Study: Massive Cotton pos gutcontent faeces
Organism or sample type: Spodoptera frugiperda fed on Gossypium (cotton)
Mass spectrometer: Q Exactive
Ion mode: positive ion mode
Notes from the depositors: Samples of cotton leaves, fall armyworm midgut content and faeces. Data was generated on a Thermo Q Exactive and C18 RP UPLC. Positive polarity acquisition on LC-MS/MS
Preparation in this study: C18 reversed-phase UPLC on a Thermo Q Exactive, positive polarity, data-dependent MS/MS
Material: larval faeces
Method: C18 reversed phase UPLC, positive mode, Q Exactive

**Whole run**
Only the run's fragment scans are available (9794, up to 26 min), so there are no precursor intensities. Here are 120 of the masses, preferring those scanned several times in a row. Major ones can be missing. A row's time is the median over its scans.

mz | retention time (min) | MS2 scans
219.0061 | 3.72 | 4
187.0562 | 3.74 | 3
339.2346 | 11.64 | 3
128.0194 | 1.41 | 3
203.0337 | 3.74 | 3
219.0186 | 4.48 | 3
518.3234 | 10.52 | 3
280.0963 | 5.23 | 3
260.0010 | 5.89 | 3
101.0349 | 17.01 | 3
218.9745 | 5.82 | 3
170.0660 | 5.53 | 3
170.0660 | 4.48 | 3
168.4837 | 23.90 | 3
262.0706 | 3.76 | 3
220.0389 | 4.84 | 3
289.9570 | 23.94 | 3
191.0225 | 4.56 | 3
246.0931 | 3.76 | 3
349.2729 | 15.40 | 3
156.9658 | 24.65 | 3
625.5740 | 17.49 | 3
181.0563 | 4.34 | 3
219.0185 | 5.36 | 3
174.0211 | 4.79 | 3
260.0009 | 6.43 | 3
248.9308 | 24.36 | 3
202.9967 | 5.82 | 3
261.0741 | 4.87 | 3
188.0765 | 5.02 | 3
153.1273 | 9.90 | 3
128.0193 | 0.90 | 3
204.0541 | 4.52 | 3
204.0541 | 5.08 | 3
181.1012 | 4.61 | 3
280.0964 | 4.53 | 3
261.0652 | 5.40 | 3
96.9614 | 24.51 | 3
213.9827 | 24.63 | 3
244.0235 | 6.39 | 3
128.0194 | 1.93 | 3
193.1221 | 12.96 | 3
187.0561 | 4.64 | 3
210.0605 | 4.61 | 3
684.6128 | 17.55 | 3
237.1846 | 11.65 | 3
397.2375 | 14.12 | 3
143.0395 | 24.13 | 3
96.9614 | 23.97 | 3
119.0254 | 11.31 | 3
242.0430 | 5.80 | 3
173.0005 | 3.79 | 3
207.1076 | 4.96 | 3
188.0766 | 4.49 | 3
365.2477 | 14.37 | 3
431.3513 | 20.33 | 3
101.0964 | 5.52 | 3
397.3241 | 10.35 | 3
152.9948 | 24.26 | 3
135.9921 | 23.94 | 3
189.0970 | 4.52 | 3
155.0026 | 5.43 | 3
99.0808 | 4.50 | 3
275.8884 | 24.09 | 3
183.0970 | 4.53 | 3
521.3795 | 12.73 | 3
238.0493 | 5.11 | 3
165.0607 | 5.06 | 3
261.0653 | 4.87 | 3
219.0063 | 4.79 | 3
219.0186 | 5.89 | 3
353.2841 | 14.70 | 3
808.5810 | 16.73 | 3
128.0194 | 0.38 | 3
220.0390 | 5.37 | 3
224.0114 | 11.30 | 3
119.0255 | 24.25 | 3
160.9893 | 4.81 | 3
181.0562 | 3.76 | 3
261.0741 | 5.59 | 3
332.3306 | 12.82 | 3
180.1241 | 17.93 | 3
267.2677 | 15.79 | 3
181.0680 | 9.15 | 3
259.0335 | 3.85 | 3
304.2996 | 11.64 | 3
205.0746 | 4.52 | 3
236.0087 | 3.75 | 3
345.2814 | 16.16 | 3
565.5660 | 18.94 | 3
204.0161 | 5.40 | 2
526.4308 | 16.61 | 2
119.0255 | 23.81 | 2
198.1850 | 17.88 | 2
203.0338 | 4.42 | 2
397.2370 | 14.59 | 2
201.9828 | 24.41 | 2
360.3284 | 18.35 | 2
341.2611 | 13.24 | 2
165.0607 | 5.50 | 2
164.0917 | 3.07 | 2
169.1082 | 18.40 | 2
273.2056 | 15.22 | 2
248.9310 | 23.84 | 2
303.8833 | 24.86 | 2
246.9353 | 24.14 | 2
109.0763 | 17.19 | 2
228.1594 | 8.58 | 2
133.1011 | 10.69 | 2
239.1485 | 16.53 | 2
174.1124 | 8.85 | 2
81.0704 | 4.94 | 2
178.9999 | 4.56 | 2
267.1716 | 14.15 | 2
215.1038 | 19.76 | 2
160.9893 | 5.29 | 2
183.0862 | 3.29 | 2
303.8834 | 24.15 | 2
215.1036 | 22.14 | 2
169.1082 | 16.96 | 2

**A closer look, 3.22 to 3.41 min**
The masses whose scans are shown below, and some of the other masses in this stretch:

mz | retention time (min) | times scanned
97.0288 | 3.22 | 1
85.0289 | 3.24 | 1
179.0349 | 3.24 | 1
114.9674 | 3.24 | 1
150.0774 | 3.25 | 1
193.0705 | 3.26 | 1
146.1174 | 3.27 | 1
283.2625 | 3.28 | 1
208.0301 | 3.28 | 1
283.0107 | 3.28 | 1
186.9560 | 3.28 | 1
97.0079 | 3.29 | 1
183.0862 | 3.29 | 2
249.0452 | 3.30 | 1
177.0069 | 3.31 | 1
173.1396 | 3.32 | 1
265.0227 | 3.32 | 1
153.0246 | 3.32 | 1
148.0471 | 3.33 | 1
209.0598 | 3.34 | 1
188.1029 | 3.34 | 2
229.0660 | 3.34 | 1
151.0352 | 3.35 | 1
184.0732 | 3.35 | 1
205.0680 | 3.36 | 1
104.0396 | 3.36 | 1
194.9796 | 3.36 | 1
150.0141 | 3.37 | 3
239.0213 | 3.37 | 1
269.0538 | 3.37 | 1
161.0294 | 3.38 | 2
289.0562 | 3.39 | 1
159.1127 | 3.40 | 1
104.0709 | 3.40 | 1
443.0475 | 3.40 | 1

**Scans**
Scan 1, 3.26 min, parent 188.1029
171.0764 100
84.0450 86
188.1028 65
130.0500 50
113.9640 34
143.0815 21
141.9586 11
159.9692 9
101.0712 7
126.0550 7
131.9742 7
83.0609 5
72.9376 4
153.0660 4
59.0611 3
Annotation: Likely formula C7H13N3O3 ([M+H]+, ion C7H14N3O3+). Likely class: Carboxylic acids and derivatives.
Peak assignments:
- 188.1028 = precursor
- 171.0764 = C7H11N2O3+ (loss of NH3)
- 143.0815 = C6H11N2O2+ (loss of CH3NO)
- 130.0500 = C5H8NO3+ (loss of C2H6N2)
- 126.0550 = C6H8NO2+ (loss of CH6N2O)
- 101.0712 = C4H9N2O+ (loss of C3H5NO2)
- 84.0450 = C4H6NO+
- 83.0609 = C4H7N2+
Candidates for C7H13N3O3 [M+H]+, with the chance of each:
- CC(=N)NC(=O)CCC(N)C(=O)O (in silico), p=13%
- CC(=O)NC(CCC(=N)N)C(=O)O (in silico), p=5%
- 5-amino-2-(1-aminoethylideneamino)-5-oxopentanoic acid, CC(N)=NC(CCC(N)=O)C(=O)O, p=5%
- none of these, p=77%

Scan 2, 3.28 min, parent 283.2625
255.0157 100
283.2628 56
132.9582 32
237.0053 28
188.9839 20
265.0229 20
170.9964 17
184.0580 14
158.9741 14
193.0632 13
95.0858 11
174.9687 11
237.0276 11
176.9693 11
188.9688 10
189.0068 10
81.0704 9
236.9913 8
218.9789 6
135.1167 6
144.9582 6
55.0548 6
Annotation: Ion formula C18H35O2+; adduct and structure open. A better scan would help confirm this. Much of the strong signal is not assigned to this ion.

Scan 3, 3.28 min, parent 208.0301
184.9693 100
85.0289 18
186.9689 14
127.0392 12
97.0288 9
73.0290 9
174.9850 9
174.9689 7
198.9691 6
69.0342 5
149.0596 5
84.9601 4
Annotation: Fragments with one fitting formula: 69.0342 C4H5O+. No formula scored well. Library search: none.

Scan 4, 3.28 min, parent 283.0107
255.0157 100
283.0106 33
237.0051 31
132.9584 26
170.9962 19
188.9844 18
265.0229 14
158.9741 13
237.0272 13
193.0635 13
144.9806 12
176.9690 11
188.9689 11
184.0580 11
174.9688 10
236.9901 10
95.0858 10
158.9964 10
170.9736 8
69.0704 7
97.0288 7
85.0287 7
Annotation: Losses from the precursor: CO to 255.0157, CH2O2 to 237.0051. Fragments with one fitting formula: 97.0288 C5H5O2+, 85.0287 C4H5O2+, 69.0704 C5H9+. Formula candidates: C6H14NaO7P2+ 0.11. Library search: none.

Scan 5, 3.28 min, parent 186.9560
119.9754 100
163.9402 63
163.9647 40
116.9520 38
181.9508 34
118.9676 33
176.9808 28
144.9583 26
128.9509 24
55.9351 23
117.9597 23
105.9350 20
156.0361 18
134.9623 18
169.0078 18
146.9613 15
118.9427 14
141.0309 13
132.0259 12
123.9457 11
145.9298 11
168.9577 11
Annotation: Likely inorganic or metal-containing ion.

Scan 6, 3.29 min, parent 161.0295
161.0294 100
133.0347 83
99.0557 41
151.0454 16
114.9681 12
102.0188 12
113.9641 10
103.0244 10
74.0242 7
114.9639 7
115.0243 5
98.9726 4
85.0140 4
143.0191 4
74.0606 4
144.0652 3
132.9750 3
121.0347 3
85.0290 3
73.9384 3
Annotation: Losses from the precursor: CO to 133.0347. No formula scored well. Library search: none.

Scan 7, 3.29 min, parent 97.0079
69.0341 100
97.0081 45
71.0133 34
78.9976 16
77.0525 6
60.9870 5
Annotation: Losses from the precursor: H2O to 78.9976. No formula scored well. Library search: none.

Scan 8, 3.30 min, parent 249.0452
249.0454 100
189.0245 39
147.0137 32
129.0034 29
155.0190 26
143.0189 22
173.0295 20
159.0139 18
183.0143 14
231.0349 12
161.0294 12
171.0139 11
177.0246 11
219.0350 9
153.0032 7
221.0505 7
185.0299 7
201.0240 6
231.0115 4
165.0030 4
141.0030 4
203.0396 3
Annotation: Losses from the precursor: H2O to 231.0349, CO to 221.0505, CH2O to 219.0350, C2H4O2 to 189.0245. No formula scored well. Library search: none.

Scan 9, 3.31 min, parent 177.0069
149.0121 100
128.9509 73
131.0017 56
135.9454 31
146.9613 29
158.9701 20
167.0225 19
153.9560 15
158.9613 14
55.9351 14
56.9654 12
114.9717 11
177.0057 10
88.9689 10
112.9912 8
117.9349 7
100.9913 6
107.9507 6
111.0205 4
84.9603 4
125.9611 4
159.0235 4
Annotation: Likely inorganic or metal-containing ion.

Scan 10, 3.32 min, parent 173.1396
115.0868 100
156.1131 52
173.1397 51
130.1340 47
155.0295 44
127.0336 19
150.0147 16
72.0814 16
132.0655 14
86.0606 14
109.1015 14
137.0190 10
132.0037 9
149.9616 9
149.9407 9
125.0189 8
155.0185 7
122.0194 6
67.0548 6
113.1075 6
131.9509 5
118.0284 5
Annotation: Likely formula C7H16N4O ([M+H]+, ion C7H17N4O+).
Peak assignments:
- 173.1397 = precursor
- 156.1131 = C7H14N3O+ (loss of NH3)
- 130.1340 = C6H16N3+ (loss of HNCO)
- 115.0868 = C5H11N2O+ (loss of C2H6N2)
- 113.1075 = C6H13N2+ (loss of CH4N2O)
- 86.0606 = C4H8NO+ (loss of C3H9N3)
- 72.0814 = C4H10N+
- 67.0548 = C5H7+

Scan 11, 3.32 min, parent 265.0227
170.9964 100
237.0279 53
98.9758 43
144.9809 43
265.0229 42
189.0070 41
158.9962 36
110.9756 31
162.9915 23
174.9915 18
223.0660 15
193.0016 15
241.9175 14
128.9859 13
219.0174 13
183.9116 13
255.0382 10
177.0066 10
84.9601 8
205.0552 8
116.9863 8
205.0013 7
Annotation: Probably not a sample metabolite as such: calcium adduct ion, CaC7H13O8+.

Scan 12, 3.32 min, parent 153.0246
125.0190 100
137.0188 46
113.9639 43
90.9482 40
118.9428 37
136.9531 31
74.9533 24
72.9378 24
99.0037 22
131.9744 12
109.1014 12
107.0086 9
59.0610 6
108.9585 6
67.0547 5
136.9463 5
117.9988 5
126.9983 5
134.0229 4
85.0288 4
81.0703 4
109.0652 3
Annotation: No formula scored well. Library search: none.

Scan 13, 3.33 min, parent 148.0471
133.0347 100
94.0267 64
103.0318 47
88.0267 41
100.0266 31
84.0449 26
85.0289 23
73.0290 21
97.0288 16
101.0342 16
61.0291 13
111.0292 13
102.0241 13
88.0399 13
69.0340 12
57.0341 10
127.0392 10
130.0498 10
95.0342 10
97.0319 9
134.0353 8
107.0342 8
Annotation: Losses from the precursor: C2H4O2 to 88.0267. Fragments with one fitting formula: 107.0342 C3H7O4+, 101.0342 C3H5N2O2+, 88.0399 C3H6NO2+, 84.0449 C4H6NO+, 73.0290 C3H5O2+, 69.0340 C4H5O+, 57.0341 C3H5O+. No formula scored well. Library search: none.

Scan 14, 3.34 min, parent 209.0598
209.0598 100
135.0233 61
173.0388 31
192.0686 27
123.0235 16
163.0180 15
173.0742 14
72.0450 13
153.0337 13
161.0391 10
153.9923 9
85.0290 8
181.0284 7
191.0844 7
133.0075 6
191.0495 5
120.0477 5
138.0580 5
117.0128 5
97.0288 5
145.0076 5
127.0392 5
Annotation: Losses from the precursor: C2H4 to 181.0284, 2 H2O to 173.0388, C2H6O to 163.0180. Fragments with one fitting formula: 85.0290 C4H5O2+, 72.0450 C3H6NO+. No formula scored well. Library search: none.

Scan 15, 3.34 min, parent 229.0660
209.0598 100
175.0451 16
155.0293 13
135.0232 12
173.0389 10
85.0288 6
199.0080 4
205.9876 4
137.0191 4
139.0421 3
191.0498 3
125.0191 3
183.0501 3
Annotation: Losses from the precursor: HF to 209.0598. Fragments with one fitting formula: 85.0288 C4H5O2+. No formula scored well. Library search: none.

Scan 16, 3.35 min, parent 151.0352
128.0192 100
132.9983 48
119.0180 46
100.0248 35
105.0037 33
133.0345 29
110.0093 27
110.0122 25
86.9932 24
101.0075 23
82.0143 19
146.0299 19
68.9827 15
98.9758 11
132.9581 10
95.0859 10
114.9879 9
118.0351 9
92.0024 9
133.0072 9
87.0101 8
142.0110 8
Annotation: Probably not a sample metabolite as such: magnesium adduct ion, MgC5H7N2O2+. A better scan would help confirm this.

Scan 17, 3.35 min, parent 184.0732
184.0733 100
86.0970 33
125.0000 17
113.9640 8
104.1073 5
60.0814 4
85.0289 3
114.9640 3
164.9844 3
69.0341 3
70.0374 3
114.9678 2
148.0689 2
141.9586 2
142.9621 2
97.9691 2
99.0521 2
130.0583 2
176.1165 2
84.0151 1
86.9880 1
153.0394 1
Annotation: Ion formula C5H15NO4P+; adduct and structure open. A better scan would help confirm this.
Peak assignments:
- 184.0733 = precursor
- 125.0000 = C2H6O4P+ (loss of C3H9N)
- 104.1073 = C5H14NO+ (loss of HPO3)
- 86.0970 = C5H12N+ (loss of H3PO4)
- 69.0341 = C4H5O+
- 60.0814 = C3H10N+

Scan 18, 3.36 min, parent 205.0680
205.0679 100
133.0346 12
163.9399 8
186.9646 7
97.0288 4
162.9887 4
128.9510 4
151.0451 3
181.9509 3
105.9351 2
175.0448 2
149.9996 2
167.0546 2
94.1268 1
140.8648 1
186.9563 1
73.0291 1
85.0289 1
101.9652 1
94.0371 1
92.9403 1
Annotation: Ion formula C6H14NaO6+; adduct and structure open. This ion alone may not settle the call.

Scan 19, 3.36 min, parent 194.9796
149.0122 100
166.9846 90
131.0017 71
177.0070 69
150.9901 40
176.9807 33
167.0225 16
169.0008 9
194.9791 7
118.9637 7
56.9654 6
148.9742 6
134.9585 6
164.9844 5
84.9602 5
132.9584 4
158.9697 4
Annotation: Losses from the precursor: CO to 166.9846, CO2 to 150.9901. No formula scored well. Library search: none.

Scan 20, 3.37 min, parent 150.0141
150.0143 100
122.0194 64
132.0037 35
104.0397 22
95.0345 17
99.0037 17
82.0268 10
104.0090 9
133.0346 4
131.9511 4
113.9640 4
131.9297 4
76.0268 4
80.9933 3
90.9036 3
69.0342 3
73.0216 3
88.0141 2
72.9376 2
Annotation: Losses from the precursor: H2O to 132.0037, CO to 122.0194, CH2O2 to 104.0090. No formula scored well. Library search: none.

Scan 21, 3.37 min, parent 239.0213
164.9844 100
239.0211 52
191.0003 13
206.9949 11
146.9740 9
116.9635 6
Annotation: Probably not a sample metabolite as such: iron adduct ion, FeC6H15O6+.

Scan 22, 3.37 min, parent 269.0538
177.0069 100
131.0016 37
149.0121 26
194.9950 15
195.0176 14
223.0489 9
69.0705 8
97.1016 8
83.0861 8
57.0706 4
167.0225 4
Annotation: Likely metal adduct ion.

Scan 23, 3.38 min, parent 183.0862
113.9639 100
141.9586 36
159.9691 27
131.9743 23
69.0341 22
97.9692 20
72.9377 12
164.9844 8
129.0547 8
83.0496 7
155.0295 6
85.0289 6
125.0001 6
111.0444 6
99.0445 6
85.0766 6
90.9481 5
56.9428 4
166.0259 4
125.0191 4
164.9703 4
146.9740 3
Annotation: Ion formula C6H15O6+; adduct and structure open. Much of the strong signal is not assigned to this ion.

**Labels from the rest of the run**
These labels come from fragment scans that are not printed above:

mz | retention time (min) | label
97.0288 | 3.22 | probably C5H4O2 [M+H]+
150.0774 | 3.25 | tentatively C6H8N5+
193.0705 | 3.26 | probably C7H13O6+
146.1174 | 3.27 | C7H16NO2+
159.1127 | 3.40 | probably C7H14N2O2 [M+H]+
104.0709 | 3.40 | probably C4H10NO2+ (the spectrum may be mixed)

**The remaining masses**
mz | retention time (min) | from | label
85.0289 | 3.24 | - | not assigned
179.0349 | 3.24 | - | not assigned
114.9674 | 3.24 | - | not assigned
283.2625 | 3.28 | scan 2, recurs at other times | probably C18H35O2+ (the spectrum may be mixed) (perhaps background, or a peak's tail)
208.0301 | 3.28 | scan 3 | not assigned
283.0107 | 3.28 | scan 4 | not assigned
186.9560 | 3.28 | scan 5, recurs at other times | probably an inorganic or metal-containing ion (perhaps background, or a peak's tail)
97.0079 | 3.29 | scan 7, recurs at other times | not assigned (perhaps background, or a peak's tail)
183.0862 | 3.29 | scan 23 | probably C6H15O6+ (the spectrum may be mixed)
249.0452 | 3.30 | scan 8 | not assigned
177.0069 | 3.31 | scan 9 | probably an inorganic or metal-containing ion
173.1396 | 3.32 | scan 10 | probably C7H16N4O [M+H]+
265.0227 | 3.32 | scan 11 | probably a calcium adduct ion
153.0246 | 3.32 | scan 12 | not assigned
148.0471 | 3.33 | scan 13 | not assigned
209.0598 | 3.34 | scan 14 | not assigned
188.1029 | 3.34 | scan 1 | probably C7H13N3O3 [M+H]+
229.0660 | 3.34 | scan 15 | not assigned
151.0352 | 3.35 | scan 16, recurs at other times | probably a magnesium adduct ion (perhaps background, or a peak's tail)
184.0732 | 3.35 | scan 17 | probably C5H15NO4P+
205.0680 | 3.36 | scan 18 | probably C6H14NaO6+
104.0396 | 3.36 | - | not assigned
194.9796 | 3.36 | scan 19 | not assigned
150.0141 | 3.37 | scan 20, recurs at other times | not assigned (perhaps background, or a peak's tail)
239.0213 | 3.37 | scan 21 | probably an iron adduct ion
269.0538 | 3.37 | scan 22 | probably a metal adduct ion
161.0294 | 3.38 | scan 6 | not assigned
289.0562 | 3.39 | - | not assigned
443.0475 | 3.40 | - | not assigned